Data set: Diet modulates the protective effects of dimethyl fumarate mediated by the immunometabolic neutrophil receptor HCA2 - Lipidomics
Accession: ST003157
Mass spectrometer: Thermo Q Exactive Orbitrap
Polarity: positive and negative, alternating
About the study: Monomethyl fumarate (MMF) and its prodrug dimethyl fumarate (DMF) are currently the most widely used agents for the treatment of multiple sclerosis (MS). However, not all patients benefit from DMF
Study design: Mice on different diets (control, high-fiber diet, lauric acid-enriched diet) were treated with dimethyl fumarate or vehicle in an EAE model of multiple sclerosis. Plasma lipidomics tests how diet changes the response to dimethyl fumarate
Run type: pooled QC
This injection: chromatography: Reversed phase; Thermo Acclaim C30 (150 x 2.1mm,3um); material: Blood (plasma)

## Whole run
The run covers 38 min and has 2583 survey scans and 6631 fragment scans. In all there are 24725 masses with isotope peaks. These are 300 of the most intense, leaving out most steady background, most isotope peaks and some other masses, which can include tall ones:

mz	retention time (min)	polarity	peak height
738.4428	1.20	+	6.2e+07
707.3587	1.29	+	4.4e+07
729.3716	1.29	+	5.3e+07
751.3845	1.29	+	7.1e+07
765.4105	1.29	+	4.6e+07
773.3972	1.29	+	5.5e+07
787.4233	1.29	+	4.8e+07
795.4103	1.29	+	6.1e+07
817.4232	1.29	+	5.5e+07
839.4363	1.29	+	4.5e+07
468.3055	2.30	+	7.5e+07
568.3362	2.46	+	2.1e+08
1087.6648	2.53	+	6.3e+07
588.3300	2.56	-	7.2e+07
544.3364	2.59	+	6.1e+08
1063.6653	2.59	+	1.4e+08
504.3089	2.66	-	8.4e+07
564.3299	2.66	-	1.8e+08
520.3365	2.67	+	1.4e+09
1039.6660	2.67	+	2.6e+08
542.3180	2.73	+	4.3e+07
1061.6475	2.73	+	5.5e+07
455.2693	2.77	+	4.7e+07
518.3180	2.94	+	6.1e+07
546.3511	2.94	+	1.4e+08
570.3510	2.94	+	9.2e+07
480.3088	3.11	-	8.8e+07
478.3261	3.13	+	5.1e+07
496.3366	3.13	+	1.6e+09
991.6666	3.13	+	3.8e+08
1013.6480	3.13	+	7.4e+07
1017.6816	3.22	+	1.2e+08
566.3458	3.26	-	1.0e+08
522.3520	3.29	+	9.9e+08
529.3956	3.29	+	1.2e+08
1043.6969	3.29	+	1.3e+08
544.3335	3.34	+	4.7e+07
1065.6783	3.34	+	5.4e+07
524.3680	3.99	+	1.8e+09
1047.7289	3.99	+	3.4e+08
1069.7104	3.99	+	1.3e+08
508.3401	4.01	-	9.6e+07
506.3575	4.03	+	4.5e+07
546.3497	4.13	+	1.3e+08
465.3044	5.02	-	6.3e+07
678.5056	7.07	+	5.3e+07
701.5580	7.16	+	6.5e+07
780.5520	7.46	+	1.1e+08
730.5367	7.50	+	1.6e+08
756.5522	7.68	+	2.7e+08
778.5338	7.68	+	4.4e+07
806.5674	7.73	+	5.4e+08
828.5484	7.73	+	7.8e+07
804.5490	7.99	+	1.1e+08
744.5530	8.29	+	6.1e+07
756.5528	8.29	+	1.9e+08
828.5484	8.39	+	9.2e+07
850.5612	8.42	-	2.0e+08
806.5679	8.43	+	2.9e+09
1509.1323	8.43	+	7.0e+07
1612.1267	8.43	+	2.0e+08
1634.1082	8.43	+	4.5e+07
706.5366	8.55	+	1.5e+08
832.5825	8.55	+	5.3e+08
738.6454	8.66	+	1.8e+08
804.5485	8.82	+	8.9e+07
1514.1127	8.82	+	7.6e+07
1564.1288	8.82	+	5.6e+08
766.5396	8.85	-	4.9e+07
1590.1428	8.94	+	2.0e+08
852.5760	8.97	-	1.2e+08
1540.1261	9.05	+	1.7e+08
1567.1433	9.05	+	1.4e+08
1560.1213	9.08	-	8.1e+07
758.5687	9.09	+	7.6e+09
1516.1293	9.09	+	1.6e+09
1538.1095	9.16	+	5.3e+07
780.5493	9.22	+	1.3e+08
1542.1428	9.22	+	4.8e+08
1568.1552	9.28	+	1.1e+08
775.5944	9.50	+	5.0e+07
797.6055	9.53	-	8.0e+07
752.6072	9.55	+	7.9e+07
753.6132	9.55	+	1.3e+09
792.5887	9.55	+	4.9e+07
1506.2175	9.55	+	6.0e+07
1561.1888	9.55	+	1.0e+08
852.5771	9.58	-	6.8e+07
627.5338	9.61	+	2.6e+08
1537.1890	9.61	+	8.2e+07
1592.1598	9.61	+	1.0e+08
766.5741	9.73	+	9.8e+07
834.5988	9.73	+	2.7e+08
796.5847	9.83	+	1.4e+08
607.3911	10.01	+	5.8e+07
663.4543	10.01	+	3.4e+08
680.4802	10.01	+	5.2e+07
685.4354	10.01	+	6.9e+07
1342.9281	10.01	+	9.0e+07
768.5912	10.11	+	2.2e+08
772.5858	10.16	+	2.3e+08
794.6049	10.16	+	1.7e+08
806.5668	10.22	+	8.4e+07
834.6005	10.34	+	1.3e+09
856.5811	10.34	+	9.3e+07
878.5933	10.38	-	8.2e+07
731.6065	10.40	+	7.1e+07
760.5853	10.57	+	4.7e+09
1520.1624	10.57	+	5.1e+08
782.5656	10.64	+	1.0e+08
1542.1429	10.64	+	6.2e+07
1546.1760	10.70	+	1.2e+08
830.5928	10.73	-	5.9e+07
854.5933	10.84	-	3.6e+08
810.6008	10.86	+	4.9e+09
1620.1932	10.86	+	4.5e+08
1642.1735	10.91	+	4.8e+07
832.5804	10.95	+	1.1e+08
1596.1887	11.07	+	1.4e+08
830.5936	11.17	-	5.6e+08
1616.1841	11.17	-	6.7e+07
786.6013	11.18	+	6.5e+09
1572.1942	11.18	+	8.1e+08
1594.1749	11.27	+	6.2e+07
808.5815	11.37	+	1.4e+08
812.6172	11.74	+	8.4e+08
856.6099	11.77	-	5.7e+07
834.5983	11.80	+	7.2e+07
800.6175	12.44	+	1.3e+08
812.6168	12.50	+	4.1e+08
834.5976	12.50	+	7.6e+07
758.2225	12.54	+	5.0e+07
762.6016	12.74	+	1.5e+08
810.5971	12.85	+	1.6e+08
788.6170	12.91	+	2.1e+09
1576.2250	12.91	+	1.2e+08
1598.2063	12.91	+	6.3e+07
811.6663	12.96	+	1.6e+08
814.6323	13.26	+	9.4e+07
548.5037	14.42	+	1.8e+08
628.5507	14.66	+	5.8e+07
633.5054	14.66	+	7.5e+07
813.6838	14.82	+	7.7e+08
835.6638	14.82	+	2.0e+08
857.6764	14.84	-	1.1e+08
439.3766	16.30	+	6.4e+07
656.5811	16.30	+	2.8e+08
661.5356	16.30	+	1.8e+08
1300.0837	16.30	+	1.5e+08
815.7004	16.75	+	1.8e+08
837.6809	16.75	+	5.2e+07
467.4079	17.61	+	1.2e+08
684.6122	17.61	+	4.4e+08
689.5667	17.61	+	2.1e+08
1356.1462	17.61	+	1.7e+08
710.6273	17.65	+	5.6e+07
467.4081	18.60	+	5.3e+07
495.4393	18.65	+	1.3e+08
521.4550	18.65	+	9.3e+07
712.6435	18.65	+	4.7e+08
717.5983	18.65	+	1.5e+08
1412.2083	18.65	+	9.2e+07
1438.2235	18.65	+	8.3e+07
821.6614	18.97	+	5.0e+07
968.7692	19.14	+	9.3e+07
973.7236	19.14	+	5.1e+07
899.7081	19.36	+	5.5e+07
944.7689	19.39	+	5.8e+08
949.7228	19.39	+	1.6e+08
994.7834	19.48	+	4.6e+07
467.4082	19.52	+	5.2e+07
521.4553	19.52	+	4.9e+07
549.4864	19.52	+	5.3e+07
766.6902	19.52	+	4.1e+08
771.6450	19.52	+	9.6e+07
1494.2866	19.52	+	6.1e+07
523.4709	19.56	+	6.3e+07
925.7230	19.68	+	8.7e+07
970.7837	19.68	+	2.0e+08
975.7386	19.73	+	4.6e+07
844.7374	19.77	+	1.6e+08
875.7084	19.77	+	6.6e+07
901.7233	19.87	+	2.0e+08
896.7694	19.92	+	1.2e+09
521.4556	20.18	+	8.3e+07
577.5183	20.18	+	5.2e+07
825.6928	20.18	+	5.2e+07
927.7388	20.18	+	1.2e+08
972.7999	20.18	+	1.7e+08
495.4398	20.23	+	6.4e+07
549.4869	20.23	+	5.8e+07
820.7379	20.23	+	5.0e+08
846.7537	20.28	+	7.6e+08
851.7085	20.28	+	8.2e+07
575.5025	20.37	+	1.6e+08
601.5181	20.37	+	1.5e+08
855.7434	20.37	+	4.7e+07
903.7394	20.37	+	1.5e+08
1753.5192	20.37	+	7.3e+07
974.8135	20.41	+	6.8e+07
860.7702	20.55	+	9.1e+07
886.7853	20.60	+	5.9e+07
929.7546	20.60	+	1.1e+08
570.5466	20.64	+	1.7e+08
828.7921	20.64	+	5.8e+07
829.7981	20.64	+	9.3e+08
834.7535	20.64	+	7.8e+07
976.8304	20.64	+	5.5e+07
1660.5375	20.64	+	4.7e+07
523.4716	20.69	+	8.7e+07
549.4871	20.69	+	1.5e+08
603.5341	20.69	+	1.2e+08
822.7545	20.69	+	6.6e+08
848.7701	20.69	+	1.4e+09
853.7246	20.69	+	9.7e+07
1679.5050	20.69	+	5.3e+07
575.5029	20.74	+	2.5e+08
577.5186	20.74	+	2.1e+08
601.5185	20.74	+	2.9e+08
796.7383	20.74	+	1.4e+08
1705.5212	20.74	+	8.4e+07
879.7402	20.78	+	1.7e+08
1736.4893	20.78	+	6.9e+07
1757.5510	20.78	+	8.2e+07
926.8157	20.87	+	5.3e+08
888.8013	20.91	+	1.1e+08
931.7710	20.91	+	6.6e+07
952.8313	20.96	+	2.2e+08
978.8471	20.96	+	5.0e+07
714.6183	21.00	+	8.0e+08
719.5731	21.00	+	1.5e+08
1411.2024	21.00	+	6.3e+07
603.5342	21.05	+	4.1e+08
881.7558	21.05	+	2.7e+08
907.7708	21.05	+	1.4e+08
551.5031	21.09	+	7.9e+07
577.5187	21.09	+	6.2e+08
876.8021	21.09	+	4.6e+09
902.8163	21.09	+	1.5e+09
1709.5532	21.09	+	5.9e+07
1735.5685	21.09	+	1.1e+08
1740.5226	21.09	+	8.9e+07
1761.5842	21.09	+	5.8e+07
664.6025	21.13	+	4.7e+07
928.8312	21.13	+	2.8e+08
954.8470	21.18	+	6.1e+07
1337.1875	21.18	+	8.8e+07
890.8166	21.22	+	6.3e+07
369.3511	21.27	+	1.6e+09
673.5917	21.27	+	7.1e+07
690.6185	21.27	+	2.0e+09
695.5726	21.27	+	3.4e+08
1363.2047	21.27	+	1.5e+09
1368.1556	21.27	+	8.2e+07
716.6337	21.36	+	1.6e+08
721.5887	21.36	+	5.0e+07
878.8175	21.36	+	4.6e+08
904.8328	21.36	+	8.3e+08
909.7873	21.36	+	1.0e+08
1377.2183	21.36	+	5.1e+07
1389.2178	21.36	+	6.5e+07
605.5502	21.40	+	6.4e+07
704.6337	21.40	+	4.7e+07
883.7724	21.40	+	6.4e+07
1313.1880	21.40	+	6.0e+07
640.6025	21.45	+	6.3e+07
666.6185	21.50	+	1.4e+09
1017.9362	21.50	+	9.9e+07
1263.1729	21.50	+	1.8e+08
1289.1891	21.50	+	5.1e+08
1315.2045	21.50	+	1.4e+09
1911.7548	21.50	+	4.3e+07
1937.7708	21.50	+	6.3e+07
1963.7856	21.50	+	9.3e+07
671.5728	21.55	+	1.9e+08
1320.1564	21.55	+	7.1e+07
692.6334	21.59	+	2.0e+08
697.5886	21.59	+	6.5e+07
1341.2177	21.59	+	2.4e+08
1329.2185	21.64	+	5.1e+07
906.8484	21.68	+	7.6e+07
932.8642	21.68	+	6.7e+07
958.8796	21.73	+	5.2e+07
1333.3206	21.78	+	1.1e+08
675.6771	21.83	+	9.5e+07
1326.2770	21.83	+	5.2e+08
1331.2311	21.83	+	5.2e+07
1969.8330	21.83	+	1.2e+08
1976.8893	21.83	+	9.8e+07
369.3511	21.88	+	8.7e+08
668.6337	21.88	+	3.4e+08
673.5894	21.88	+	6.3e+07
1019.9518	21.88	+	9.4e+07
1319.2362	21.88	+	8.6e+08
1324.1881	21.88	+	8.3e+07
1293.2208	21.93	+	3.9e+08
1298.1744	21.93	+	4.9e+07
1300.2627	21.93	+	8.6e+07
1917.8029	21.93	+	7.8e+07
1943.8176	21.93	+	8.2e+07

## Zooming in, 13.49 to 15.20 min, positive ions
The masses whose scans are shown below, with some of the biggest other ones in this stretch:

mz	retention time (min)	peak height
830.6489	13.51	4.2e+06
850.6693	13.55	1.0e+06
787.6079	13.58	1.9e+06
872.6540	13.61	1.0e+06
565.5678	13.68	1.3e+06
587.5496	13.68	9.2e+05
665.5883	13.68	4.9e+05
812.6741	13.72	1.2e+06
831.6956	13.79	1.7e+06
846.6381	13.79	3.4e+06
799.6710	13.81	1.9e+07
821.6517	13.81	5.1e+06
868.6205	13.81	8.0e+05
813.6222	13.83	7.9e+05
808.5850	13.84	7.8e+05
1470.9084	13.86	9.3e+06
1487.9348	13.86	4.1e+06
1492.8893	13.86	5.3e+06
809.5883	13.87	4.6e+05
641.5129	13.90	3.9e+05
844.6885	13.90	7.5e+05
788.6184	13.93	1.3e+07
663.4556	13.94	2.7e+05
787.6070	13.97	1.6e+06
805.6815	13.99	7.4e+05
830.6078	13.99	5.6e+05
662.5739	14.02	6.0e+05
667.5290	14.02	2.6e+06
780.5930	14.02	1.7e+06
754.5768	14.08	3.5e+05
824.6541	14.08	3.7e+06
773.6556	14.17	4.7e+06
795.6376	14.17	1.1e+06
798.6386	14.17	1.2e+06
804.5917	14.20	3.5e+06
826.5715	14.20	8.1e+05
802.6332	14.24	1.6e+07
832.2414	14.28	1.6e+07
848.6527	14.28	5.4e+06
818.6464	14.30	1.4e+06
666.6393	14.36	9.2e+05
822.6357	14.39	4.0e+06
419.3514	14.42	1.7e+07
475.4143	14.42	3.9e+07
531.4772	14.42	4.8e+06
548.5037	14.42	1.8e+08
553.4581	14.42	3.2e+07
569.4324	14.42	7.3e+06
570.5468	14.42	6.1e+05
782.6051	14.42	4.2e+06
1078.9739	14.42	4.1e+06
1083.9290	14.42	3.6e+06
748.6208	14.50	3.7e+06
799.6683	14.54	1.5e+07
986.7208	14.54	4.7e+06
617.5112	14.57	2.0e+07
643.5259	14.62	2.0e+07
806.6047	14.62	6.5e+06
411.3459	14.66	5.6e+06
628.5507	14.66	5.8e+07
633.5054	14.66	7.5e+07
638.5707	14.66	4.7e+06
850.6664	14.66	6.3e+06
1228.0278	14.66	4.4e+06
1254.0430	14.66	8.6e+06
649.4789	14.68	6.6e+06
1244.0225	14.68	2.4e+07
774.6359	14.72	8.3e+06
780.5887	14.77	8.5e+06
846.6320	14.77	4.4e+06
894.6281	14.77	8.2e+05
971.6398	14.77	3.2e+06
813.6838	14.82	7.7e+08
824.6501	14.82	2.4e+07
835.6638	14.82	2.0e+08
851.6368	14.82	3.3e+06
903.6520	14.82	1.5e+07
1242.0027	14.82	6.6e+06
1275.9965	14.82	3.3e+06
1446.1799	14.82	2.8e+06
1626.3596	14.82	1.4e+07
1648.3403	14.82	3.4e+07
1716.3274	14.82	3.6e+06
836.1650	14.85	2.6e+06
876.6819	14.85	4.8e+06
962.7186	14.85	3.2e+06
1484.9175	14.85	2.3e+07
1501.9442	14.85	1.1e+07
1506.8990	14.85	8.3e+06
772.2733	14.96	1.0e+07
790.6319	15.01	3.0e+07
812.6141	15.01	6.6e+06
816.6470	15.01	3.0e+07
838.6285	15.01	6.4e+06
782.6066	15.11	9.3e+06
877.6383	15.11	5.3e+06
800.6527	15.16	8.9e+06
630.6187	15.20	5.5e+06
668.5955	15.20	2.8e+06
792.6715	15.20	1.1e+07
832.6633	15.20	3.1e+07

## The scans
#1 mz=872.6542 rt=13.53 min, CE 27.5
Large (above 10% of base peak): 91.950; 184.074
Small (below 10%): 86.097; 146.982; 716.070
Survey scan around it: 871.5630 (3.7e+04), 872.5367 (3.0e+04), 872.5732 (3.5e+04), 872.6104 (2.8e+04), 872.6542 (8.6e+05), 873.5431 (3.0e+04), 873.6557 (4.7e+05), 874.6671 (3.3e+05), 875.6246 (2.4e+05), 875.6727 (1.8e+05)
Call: Likely the lipid PC O-44:8 (C52H90NO7P, [M+H]+). This scan alone may not settle the call.
Assigned peaks: 184.074: C5H15NO4P+; 86.097: C5H12N+

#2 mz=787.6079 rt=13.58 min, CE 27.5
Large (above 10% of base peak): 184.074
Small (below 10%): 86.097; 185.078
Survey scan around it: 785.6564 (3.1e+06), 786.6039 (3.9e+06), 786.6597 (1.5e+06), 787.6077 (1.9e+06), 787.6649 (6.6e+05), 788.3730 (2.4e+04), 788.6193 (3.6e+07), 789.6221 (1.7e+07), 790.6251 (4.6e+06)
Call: Composition C44H85NO8P+; not identified further. Likely class: Glycerophospholipids. What was isolated is the M+1 isotope of that ion.

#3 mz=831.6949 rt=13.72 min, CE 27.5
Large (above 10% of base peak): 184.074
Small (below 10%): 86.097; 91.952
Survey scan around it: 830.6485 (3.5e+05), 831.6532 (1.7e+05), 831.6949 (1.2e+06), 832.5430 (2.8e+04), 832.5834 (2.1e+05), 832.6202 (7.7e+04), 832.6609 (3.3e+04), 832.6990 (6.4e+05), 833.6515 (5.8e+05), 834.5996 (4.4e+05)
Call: Best ion formula, uncertain: C47H96N2O7P+. This scan alone may not settle the call.
Assigned peaks: 184.074: C5H15NO4P+; 86.097: C5H12N+

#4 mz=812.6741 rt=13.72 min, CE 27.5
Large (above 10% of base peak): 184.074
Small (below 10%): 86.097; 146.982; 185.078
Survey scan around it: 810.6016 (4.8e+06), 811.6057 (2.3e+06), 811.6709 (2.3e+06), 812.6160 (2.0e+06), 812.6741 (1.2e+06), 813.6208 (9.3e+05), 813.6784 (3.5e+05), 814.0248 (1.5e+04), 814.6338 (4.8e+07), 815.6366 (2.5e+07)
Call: Likely the lipid SM 42:3;O2 (C47H91N2O6P, [M+H]+). What was isolated is the M+1 isotope of that ion. The spectrum may be mixed.

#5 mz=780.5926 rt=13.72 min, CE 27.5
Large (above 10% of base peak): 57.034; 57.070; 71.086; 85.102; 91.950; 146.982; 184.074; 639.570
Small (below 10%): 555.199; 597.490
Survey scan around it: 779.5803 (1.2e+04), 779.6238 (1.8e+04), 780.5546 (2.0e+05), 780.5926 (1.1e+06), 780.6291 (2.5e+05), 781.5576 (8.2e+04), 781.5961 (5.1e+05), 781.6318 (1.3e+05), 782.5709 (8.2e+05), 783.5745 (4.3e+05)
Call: Composition C45H83NO7P+; not identified further. Likely class: Glycerophospholipids. This scan alone may not settle the call.
Assigned peaks: 639.570: C43H75O3+; 184.074: C5H15NO4P+; 85.102: C6H13+; 71.086: C5H11+; 57.070: C4H9+; 57.034: C3H5O+

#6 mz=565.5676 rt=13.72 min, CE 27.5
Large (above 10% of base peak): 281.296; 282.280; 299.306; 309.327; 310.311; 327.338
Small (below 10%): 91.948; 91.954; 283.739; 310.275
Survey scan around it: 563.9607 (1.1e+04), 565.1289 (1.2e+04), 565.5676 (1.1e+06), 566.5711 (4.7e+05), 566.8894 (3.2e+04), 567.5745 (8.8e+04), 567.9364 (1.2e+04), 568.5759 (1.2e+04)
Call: [M+H]+ of C36H72N2O2; probably N-[2-(hexadecanoylamino)ethyl]octadecanamide, CCCCCCCCCCCCCCCCCC(=O)NCCNC(=O)CCCCCCCCCCCCCCC or a near isomer. Likely class: Fatty Acyls.
Assigned peaks: 327.338: C20H43N2O+; 310.311: C20H40NO+; 310.275: C19H36NO2+; 309.327: C20H41N2+; 299.306: C18H39N2O+; 282.280: C18H36NO+; 281.296: C18H37N2+

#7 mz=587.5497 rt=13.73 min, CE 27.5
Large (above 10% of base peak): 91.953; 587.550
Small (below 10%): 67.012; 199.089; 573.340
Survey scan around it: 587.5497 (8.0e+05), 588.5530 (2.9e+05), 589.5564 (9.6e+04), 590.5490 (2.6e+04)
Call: Comes out with scan 6, and together they fit one molecule, C36H72N2O2, as [M+H]+ there and [M+Na]+ here. The ion is then C36H72N2NaO2+.

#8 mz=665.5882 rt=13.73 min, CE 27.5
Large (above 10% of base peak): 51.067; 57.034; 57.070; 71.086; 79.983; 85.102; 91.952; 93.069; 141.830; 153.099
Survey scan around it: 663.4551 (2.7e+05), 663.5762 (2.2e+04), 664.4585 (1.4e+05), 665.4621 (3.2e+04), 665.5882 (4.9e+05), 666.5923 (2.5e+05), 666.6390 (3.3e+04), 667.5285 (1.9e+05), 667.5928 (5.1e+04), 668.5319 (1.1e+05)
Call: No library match. Tentative formulas, best first: C45H77O3+ 0.58. If right, neutral C45H76O3, [M+H]+. Under C45H77O3+: fragment formulas: 93.069 C7H9+, 85.102 C6H13+, 71.086 C5H11+, 57.070 C4H9+, 57.034 C3H5O+.

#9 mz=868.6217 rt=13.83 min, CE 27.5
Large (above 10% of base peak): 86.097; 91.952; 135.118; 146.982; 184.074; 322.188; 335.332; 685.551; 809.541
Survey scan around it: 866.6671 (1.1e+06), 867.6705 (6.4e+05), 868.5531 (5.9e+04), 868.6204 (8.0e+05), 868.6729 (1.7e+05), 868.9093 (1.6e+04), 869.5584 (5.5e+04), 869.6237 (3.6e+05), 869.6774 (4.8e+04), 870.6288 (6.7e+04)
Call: Likely the lipid PC O-42:7 (C50H88NO7P, [M+Na]+). Another ion of the same compound would help confirm this.
Assigned peaks: 146.982: C2H5NaO4P+; 135.118: C10H15+; 86.097: C5H12N+

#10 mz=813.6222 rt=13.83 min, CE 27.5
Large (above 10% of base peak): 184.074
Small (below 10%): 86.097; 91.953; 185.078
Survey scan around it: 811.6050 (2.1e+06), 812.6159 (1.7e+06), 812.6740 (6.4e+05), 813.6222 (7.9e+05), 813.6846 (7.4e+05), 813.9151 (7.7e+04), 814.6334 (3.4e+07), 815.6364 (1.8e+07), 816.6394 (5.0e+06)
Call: Likely the lipid PC 38:3 (C46H86NO8P, [M+H]+). What was isolated is the M+1 isotope of that ion. The spectrum may be mixed.

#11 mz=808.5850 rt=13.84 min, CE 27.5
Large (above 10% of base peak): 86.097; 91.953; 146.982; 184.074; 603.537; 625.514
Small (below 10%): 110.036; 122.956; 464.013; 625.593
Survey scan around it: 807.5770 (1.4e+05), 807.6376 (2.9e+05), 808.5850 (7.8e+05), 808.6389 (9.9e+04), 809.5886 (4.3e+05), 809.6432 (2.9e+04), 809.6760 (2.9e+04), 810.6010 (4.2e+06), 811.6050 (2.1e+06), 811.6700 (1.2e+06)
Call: Best ion formula, uncertain: C44H84NNaO8P+. Likely class: Glycerophospholipids. Another ion of the same compound would help confirm this.
Assigned peaks: 146.982: C2H5NaO4P+; 86.097: C5H12N+

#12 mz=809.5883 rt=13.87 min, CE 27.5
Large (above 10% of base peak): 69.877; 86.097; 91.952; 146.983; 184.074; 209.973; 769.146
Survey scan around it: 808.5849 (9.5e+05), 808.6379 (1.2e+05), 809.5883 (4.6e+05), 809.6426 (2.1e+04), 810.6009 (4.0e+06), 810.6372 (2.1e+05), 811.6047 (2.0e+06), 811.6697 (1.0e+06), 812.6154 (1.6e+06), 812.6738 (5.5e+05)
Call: Best ion formula, uncertain: C44H84NNaO8P+. What was isolated is the M+1 isotope of that ion.

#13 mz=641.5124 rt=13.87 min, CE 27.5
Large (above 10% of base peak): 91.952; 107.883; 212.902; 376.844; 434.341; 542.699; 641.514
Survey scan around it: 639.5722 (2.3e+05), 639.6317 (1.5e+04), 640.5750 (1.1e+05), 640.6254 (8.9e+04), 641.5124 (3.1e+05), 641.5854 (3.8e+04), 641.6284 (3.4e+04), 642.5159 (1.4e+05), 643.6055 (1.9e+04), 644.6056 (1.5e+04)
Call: Reads as inorganic or metal-containing ion.

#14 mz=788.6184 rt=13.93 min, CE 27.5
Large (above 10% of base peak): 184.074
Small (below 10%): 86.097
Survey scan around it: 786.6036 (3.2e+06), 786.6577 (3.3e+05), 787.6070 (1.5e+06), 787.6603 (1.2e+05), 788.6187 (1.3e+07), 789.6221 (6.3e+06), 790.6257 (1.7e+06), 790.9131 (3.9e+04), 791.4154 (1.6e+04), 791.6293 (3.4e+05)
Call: Ion C44H87NO8P+, likely [M+H]+ of C44H86NO8P; structure open. Likely class: Glycerophospholipids.
Assigned peaks: 184.074: C5H15NO4P+

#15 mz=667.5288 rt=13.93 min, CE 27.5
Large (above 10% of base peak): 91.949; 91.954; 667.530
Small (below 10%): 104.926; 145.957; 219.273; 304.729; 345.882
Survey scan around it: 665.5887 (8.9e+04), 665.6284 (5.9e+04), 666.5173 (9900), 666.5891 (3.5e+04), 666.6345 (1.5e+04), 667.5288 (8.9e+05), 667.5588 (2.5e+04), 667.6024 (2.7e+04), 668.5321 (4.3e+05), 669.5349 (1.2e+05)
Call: Reads as inorganic or metal-containing ion.

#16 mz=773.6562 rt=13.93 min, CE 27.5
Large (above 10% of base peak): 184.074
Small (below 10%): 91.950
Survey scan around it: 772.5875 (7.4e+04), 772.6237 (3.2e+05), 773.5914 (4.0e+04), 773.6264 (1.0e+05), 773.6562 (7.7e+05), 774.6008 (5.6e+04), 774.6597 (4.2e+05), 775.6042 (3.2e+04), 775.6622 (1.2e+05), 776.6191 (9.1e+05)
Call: sphingomyelin; SM 39:1;O2; C44H89N2O6P; [M+H]+.
Assigned peaks: 184.074: C5H15NO4P+

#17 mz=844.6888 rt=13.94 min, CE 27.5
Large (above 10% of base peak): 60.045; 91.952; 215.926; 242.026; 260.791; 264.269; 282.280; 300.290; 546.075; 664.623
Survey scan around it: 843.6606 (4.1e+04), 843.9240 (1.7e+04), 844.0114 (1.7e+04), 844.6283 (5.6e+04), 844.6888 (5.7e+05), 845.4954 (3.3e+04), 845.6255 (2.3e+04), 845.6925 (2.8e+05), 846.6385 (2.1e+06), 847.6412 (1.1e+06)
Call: Composition C48H94NO10+; not identified further. Likely class: Sphingolipids.
Assigned peaks: 664.623: C42H82NO4+; 300.290: C18H38NO2+; 282.280: C18H36NO+; 264.269: C18H34N+; 60.045: C2H6NO+

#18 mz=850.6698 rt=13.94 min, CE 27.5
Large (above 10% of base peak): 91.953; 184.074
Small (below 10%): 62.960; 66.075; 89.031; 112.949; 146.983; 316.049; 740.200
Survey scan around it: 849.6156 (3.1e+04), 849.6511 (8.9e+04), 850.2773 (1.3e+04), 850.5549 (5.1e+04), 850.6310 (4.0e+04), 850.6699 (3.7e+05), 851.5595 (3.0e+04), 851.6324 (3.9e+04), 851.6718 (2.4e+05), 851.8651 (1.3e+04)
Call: Ion C50H93NO7P+, likely [M+H]+ of C50H92NO7P; structure open. This scan alone may not settle the call.
Assigned peaks: 184.074: C5H15NO4P+

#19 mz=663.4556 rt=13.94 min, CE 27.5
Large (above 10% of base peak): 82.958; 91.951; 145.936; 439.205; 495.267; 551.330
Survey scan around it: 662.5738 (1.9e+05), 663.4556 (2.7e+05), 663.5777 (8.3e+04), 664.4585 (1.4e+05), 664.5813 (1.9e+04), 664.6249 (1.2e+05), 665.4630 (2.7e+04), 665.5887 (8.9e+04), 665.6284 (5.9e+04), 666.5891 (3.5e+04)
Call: Likely Tris(2,4-di-tert-butylphenyl)phosphate, CC(C)(C)c1ccc(OP(=O)(Oc2ccc(C(C)(C)C)cc2C(C)(C)C)Oc2ccc(C(C)(C)C)cc2C(C)(C)C)c(C(C)(C)C)c1 (C42H63O4P, [M+H]+).
Assigned peaks: 551.330: C34H48O4P+; 495.267: C30H40O4P+; 439.205: C26H32O4P+
Candidates for C42H63O4P [M+H]+, with the chance of each: Tris(2,4-di-tert-butylphenyl)phosphate, CC(C)(C)c1ccc(OP(=O)(Oc2ccc(C(C)(C)C)cc2C(C)(C)C)Oc2ccc(C(C)(C)C)cc2C(C)(C)C)c(C(C)(C)C)c1 (0.76); tris(3,5-ditert-butylphenyl) phosphate, CC(C)(C)c1cc(OP(=O)(Oc2cc(C(C)(C)C)cc(C(C)(C)C)c2)Oc2cc(C(C)(C)C)cc(C(C)(C)C)c2)cc(C(C)(C)C)c1 (0.04); none of these (0.20)

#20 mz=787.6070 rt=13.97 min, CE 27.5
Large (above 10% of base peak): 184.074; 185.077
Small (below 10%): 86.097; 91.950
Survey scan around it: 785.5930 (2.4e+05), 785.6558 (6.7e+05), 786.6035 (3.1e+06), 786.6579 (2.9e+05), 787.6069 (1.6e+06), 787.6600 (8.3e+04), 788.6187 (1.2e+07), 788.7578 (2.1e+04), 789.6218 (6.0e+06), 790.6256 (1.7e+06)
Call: Composition C44H85NO8P+; not identified further. Likely class: Glycerophospholipids. What was isolated is the M+1 isotope of that ion.

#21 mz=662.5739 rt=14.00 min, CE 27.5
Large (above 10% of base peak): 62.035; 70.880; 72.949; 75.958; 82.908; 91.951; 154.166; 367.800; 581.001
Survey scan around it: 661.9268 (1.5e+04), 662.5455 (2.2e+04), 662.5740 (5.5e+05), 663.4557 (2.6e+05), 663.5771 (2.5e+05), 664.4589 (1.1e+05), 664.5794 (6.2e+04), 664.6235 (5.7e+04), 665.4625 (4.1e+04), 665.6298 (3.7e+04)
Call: Reads as inorganic or metal-containing ion.

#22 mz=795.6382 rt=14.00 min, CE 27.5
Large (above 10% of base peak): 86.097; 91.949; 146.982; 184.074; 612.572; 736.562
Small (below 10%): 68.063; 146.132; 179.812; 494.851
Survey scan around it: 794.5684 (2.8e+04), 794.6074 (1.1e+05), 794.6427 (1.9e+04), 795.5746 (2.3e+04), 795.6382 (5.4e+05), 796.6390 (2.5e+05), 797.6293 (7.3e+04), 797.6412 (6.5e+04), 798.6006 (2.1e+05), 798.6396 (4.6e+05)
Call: Appears at about the same time as scan 16, and together they fit one molecule, C44H89N2O6P, as [M+H]+ there and [M+Na]+ here. Likely the lipid SM 39:1;O2 (C44H89N2O6P, [M+Na]+).
Assigned peaks: 736.562: C41H80NNaO6P+ (C3H9N lost); 146.982: C2H5NaO4P+; 86.097: C5H12N+

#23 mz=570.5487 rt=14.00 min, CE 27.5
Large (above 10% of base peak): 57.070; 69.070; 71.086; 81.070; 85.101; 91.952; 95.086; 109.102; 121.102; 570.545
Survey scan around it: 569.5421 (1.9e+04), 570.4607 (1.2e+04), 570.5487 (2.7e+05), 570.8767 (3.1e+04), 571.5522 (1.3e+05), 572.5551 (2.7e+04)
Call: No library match. No confident formula. Small ions: 121.102 C9H13+, 109.102 C8H13+, 95.086 C7H11+, 85.101 C6H13+, 81.070 C6H9+, 71.086 C5H11+, 69.070 C5H9+, 57.070 C4H9+.

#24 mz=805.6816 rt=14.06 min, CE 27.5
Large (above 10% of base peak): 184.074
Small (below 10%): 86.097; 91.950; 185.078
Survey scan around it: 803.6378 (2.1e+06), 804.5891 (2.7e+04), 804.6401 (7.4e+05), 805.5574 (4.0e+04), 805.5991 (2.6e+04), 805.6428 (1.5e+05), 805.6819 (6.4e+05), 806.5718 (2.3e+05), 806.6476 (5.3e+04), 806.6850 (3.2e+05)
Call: Best ion formula, uncertain: C45H94N2O7P+.
Assigned peaks: 184.074: C5H15NO4P+; 86.097: C5H12N+

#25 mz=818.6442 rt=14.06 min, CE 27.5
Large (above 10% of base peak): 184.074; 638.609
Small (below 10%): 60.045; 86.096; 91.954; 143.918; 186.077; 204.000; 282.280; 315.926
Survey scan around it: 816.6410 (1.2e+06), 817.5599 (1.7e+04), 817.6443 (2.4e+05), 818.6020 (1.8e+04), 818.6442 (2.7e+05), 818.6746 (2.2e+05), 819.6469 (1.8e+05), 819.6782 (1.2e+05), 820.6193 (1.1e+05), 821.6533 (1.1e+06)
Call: Best ion formula, uncertain: C47H90NNaO6P+. Another ion of the same compound would help confirm this.
Assigned peaks: 282.280: C18H36NO+; 86.096: C5H12N+; 60.045: C2H6NO+

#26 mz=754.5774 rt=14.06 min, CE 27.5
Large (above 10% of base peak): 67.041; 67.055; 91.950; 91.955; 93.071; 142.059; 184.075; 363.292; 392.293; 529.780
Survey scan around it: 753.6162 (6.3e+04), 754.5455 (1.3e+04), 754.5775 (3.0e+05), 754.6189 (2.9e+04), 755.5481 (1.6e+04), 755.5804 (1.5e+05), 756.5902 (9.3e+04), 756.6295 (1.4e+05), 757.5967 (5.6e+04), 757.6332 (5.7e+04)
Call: Best ion formula, uncertain: C43H81NO7P+. Likely class: Glycerophospholipids.
Assigned peaks: 363.292: C23H39O3+; 184.075: C5H15NO4P+; 93.071: C7H9+; 67.055: C5H7+

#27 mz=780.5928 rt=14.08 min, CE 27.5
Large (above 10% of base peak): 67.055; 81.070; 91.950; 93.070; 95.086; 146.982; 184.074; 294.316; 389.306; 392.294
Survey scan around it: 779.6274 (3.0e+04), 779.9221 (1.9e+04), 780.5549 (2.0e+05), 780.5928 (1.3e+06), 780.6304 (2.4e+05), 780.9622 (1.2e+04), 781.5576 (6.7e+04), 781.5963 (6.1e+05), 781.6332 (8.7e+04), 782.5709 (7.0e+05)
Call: Composition C45H83NO7P+; not identified further. Likely class: Glycerophospholipids. This scan alone may not settle the call.
Assigned peaks: 389.306: C25H41O3+; 294.316: C20H40N+; 184.074: C5H15NO4P+; 95.086: C7H11+; 93.070: C7H9+; 81.070: C6H9+; 67.055: C5H7+

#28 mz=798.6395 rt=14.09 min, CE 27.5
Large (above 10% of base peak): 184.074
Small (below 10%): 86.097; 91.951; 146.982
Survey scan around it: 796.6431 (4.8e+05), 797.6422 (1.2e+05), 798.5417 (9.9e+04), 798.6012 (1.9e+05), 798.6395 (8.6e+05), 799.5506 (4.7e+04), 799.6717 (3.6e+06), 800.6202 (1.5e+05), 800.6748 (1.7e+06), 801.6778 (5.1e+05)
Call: Ion C46H89NO7P+, likely [M+H]+ of C46H88NO7P; structure open. Likely class: Glycerophospholipids. This scan alone may not settle the call.
Assigned peaks: 184.074: C5H15NO4P+; 86.097: C5H12N+

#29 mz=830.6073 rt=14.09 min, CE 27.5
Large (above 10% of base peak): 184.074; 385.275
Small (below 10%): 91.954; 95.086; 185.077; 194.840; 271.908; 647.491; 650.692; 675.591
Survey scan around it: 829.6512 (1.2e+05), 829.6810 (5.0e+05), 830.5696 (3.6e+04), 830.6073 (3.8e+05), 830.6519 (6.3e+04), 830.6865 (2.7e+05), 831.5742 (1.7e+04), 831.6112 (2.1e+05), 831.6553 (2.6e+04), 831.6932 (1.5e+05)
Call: Best ion formula, uncertain: C49H85NO7P+. Likely class: Glycerophospholipids.
Assigned peaks: 184.074: C5H15NO4P+; 95.086: C7H11+

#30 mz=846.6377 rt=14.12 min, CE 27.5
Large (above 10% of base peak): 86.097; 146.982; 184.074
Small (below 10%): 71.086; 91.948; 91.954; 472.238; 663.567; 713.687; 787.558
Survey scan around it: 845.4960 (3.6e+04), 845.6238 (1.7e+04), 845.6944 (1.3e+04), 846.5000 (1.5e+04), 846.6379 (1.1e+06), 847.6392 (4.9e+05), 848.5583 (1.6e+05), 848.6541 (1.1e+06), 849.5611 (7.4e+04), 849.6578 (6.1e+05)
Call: This mass peaks at the same time as that of scan 9, and the two masses fit one molecule, C50H88NO7P, as [M+Na]+ there and [M+H]+ here. That would make the ion C50H89NO7P+.
Assigned peaks: 184.074: C5H15NO4P+; 86.097: C5H12N+; 71.086: C5H11+

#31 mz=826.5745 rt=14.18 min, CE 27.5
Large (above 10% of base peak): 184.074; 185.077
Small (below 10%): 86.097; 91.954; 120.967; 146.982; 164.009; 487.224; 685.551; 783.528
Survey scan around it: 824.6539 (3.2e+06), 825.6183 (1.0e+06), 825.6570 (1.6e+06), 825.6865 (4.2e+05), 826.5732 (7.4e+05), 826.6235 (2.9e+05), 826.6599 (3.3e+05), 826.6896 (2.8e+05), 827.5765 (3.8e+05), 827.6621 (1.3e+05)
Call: A weak lead: PC 36:1, C44H86NO8P, [M+K]+. Another ion of the same compound would help confirm this. The spectrum may be mixed.
Assigned peaks: 783.528: C42H81KO8P+ (C2H5N lost); 487.224: C22H41KO7P+; 86.097: C5H12N+

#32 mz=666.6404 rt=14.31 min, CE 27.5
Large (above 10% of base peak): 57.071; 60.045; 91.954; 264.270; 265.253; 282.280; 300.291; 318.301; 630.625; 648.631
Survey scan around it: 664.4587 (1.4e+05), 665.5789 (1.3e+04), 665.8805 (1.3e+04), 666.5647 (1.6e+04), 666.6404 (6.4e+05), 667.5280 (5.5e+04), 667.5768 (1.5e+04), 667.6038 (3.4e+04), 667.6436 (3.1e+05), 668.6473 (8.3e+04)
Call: Ion C42H84NO4+, likely [M+H]+ of C42H83NO4; structure open. Likely class: Sphingolipids.
Assigned peaks: 648.631: C42H82NO3+ (H2O lost); 630.625: C42H80NO2+ (2 H2O lost); 318.301: C18H40NO3+; 300.291: C18H38NO2+; 282.280: C18H36NO+; 265.253: C18H33O+; 264.270: C18H34N+; 60.045: C2H6NO+; 57.071: C4H9+

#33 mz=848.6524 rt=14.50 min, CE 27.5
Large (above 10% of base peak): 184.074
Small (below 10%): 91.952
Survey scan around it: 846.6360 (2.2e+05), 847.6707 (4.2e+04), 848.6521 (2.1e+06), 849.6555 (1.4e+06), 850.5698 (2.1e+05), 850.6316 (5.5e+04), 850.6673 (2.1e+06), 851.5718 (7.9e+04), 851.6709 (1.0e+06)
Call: Likely the lipid PC O-42:6 (C50H90NO7P, [M+H]+). This scan alone may not settle the call.
Assigned peaks: 184.074: C5H15NO4P+

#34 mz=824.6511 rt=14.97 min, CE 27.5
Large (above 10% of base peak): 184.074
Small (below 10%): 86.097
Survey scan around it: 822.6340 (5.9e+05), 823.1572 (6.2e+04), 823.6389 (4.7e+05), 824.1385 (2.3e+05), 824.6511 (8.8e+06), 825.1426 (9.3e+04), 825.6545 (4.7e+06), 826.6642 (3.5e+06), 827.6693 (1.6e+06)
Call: ether phosphatidylcholine; PC O-40:4; C48H90NO7P; [M+H]+. Only the total of carbons and double bonds is known.
Assigned peaks: 184.074: C5H15NO4P+

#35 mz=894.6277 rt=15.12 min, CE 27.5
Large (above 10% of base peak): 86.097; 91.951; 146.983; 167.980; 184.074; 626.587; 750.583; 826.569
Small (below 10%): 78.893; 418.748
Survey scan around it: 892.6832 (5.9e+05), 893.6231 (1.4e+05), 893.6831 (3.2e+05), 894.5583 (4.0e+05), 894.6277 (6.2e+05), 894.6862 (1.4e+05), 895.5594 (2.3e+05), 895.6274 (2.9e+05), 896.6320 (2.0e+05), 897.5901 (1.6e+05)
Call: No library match. No confident formula. Precursor loses C5H8 to 826.569. Small ions: 86.097 C5H12N+.

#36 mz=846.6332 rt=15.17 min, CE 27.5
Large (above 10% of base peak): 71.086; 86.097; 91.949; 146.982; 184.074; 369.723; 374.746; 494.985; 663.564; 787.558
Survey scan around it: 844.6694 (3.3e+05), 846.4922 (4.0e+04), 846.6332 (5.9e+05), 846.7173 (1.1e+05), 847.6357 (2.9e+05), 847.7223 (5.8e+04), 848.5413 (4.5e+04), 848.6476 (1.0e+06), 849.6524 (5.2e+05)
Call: This mass peaks at the same time as that of scan 34, and together they fit one molecule, C48H90NO7P, as [M+H]+ there and [M+Na]+ here. So this ion is probably C48H90NNaO7P+.
Assigned peaks: 787.558: C45H81NaO7P+ (C3H9N lost); 146.982: C2H5NaO4P+; 86.097: C5H12N+; 71.086: C5H11+

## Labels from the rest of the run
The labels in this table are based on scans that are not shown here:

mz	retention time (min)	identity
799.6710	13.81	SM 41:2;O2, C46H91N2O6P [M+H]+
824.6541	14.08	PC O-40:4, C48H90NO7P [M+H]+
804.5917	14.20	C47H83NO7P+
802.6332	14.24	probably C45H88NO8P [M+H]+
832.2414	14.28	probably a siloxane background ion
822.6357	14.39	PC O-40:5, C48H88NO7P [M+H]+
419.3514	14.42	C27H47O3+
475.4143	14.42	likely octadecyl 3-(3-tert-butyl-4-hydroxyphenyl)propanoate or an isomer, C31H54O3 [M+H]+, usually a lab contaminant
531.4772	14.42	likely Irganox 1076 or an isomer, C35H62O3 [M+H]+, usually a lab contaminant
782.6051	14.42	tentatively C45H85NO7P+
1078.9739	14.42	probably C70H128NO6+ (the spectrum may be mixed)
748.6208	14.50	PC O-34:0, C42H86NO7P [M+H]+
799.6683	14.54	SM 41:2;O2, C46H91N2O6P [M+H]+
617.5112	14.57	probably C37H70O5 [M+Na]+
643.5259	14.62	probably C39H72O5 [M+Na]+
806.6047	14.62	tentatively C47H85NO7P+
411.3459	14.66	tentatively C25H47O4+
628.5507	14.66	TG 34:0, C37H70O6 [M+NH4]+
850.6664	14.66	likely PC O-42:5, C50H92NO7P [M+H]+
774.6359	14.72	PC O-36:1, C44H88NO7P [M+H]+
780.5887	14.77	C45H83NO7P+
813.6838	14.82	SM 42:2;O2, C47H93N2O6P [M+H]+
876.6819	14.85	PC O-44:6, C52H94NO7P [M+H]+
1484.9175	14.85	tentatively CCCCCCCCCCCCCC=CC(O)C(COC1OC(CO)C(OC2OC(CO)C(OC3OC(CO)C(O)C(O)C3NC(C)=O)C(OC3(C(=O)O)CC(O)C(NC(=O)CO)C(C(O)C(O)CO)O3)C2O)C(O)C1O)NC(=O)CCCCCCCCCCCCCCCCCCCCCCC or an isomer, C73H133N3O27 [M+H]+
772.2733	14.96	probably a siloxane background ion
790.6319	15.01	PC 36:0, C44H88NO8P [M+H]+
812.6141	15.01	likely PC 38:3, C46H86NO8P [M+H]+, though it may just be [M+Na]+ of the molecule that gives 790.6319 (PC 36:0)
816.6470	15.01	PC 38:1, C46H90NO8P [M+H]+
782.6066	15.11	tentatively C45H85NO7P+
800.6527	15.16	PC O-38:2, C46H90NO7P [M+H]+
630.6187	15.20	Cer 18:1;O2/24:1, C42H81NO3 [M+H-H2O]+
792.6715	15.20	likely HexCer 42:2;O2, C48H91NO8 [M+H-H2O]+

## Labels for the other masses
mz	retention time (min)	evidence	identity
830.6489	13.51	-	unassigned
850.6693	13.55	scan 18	probably C50H92NO7P [M+H]+
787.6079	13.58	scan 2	perhaps an isotope peak of C44H85NO8P+
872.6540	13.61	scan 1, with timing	likely PC O-44:8, C52H90NO7P [M+H]+, though it may just be [M+Na]+ of the molecule that gives 850.6693 (C50H92NO7P)
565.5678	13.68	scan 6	likely N-[2-(hexadecanoylamino)ethyl]octadecanamide or an isomer, C36H72N2O2 [M+H]+, usually a lab contaminant
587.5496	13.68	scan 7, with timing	probably [M+Na]+ of the molecule that gives 565.5678 (likely N-[2-(hexadecanoylamino)ethyl]octadecanamide or an isomer), usually a lab contaminant
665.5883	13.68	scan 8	unassigned
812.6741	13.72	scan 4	perhaps an isotope peak of C47H92N2O6P+
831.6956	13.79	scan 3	tentatively C47H96N2O7P+
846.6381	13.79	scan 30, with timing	probably [M+H]+ of the molecule that gives 868.6205 (likely PC O-42:7)
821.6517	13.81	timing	probably [M+Na]+ of the molecule that gives 799.6710 (SM 41:2;O2)
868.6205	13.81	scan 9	likely PC O-42:7, C50H88NO7P [M+Na]+
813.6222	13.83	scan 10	perhaps an isotope peak of C46H87NO8P+
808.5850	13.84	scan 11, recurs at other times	tentatively C44H84NNaO8P+ (perhaps background, or a peak's tail)
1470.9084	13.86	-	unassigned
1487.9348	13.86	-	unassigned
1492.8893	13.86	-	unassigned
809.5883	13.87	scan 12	perhaps an isotope peak of C44H84NNaO8P+
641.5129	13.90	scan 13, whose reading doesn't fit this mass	unassigned
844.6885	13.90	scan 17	C48H94NO10+
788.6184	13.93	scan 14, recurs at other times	probably C44H86NO8P [M+H]+ (perhaps background, or a peak's tail)
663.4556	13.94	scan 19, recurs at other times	likely Tris(2,4-di-tert-butylphenyl)phosphate, C42H63O4P [M+H]+, usually a lab contaminant (perhaps background, or a peak's tail)
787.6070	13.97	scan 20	perhaps an isotope peak of C44H85NO8P+
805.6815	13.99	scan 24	tentatively C45H94N2O7P+
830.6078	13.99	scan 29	tentatively C49H85NO7P+
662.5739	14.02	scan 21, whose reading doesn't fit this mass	unassigned
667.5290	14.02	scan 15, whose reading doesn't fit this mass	unassigned
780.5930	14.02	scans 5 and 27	probably C45H83NO7P+
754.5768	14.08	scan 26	tentatively C43H81NO7P+
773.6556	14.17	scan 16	SM 39:1;O2, C44H89N2O6P [M+H]+
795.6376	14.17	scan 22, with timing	probably [M+Na]+ of the molecule that gives 773.6556 (SM 39:1;O2)
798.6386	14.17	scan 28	probably C46H88NO7P [M+H]+
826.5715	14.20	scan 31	tentatively PC 36:1, C44H86NO8P [M+K]+ (the spectrum may be mixed)
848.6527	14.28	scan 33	likely PC O-42:6, C50H90NO7P [M+H]+
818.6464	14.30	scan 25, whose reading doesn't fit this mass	unassigned
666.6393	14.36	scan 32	probably C42H83NO4 [M+H]+
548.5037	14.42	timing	probably [M+NH4]+ of the molecule that gives 531.4772 (likely Irganox 1076 or an isomer), usually a lab contaminant
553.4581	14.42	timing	probably [M+Na]+ of the molecule that gives 531.4772 (likely Irganox 1076 or an isomer), usually a lab contaminant
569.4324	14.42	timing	probably [M+K]+ of the molecule that gives 531.4772 (likely Irganox 1076 or an isomer), usually a lab contaminant
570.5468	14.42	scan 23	unassigned
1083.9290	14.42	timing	probably [2M+Na]+ of the molecule that gives 531.4772 (likely Irganox 1076 or an isomer), usually a lab contaminant
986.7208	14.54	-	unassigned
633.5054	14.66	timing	probably [M+Na]+ of the molecule that gives 628.5507 (TG 34:0)
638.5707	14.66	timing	probably [M+NH4]+ of the molecule that gives 643.5259 (C39H72O5)
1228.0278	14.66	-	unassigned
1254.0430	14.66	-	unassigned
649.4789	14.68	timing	probably [M+K]+ of the molecule that gives 628.5507 (TG 34:0)
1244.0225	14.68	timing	probably [2M+Na]+ of the molecule that gives 628.5507 (TG 34:0)
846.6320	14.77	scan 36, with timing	probably [M+Na]+ of the molecule that gives 824.6501 (PC O-40:4)
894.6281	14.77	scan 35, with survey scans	probably an isotope peak of 893.6227
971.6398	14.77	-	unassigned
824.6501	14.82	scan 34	PC O-40:4, C48H90NO7P [M+H]+
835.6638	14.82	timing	probably [M+Na]+ of the molecule that gives 813.6838 (SM 42:2;O2)
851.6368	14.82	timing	probably [M+K]+ of the molecule that gives 813.6838 (SM 42:2;O2)
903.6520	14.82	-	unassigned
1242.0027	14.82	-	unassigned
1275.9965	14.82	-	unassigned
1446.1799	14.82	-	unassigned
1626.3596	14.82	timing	probably [2M+H]+ of the molecule that gives 813.6838 (SM 42:2;O2)
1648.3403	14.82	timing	probably [2M+Na]+ of the molecule that gives 813.6838 (SM 42:2;O2)
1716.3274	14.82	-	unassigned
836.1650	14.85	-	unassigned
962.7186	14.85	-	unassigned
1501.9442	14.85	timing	probably [M+NH4]+ of the molecule that gives 1484.9175 (C73H133N3O27)
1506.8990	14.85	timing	probably [M+Na]+ of the molecule that gives 1484.9175 (C73H133N3O27)
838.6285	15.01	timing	probably [M+Na]+ of the molecule that gives 816.6470 (PC 38:1)
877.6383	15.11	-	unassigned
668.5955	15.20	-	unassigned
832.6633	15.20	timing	probably [M+Na]+ of the molecule that gives 792.6715 (likely HexCer 42:2;O2)

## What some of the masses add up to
- At 13.68 min, 2 masses probably come from one molecule, likely N-[2-(hexadecanoylamino)ethyl]octadecanamide or an isomer (C36H72N2O2), usually a lab contaminant: 565.5678 [M+H]+ and 587.5496 [M+Na]+.
- At 13.81 min, 2 masses probably come from one molecule, likely PC O-42:7 (C50H88NO7P): 868.6205 [M+Na]+ and 846.6381 [M+H]+.
- At 13.81 min, 2 masses probably come from one molecule, SM 41:2;O2 (C46H91N2O6P): 799.6710 [M+H]+ and 821.6517 [M+Na]+.
- At 14.17 min, 2 masses probably come from one molecule, SM 39:1;O2 (C44H89N2O6P): 773.6556 [M+H]+ and 795.6376 [M+Na]+.
- At 14.42 min, 5 masses probably come from one molecule, likely Irganox 1076 or an isomer (C35H62O3), usually a lab contaminant: 531.4772 [M+H]+, 553.4581 [M+Na]+, 548.5037 [M+NH4]+, 569.4324 [M+K]+ and 1083.9290 [2M+Na]+.
- At 14.62 min, 2 masses probably come from one molecule, C39H72O5: 643.5259 [M+Na]+ and 638.5707 [M+NH4]+.
- At 14.66 min, 4 masses probably come from one molecule, TG 34:0 (C37H70O6): 628.5507 [M+NH4]+, 633.5054 [M+Na]+, 649.4789 [M+K]+ and 1244.0225 [2M+Na]+.
- At 14.82 min, 2 masses probably come from one molecule, PC O-40:4 (C48H90NO7P): 824.6501 [M+H]+ and 846.6320 [M+Na]+.
- At 14.82 min, 5 masses probably come from one molecule, SM 42:2;O2 (C47H93N2O6P): 813.6838 [M+H]+, 835.6638 [M+Na]+, 851.6368 [M+K]+, 1626.3596 [2M+H]+ and 1648.3403 [2M+Na]+.
- At 14.85 min, 3 masses probably come from one molecule, tentatively CCCCCCCCCCCCCC=CC(O)C(COC1OC(CO)C(OC2OC(CO)C(OC3OC(CO)C(O)C(O)C3NC(C)=O)C(OC3(C(=O)O)CC(O)C(NC(=O)CO)C(C(O)C(O)CO)O3)C2O)C(O)C1O)NC(=O)CCCCCCCCCCCCCCCCCCCCCCC or an isomer (C73H133N3O27): 1484.9175 [M+H]+, 1506.8990 [M+Na]+ and 1501.9442 [M+NH4]+.
- At 15.01 min, 2 masses probably come from one molecule, PC 38:1 (C46H90NO8P): 816.6470 [M+H]+ and 838.6285 [M+Na]+.
- At 15.20 min, 2 masses probably come from one molecule, likely HexCer 42:2;O2 (C48H91NO8): 792.6715 [M+H-H2O]+ and 832.6633 [M+Na]+.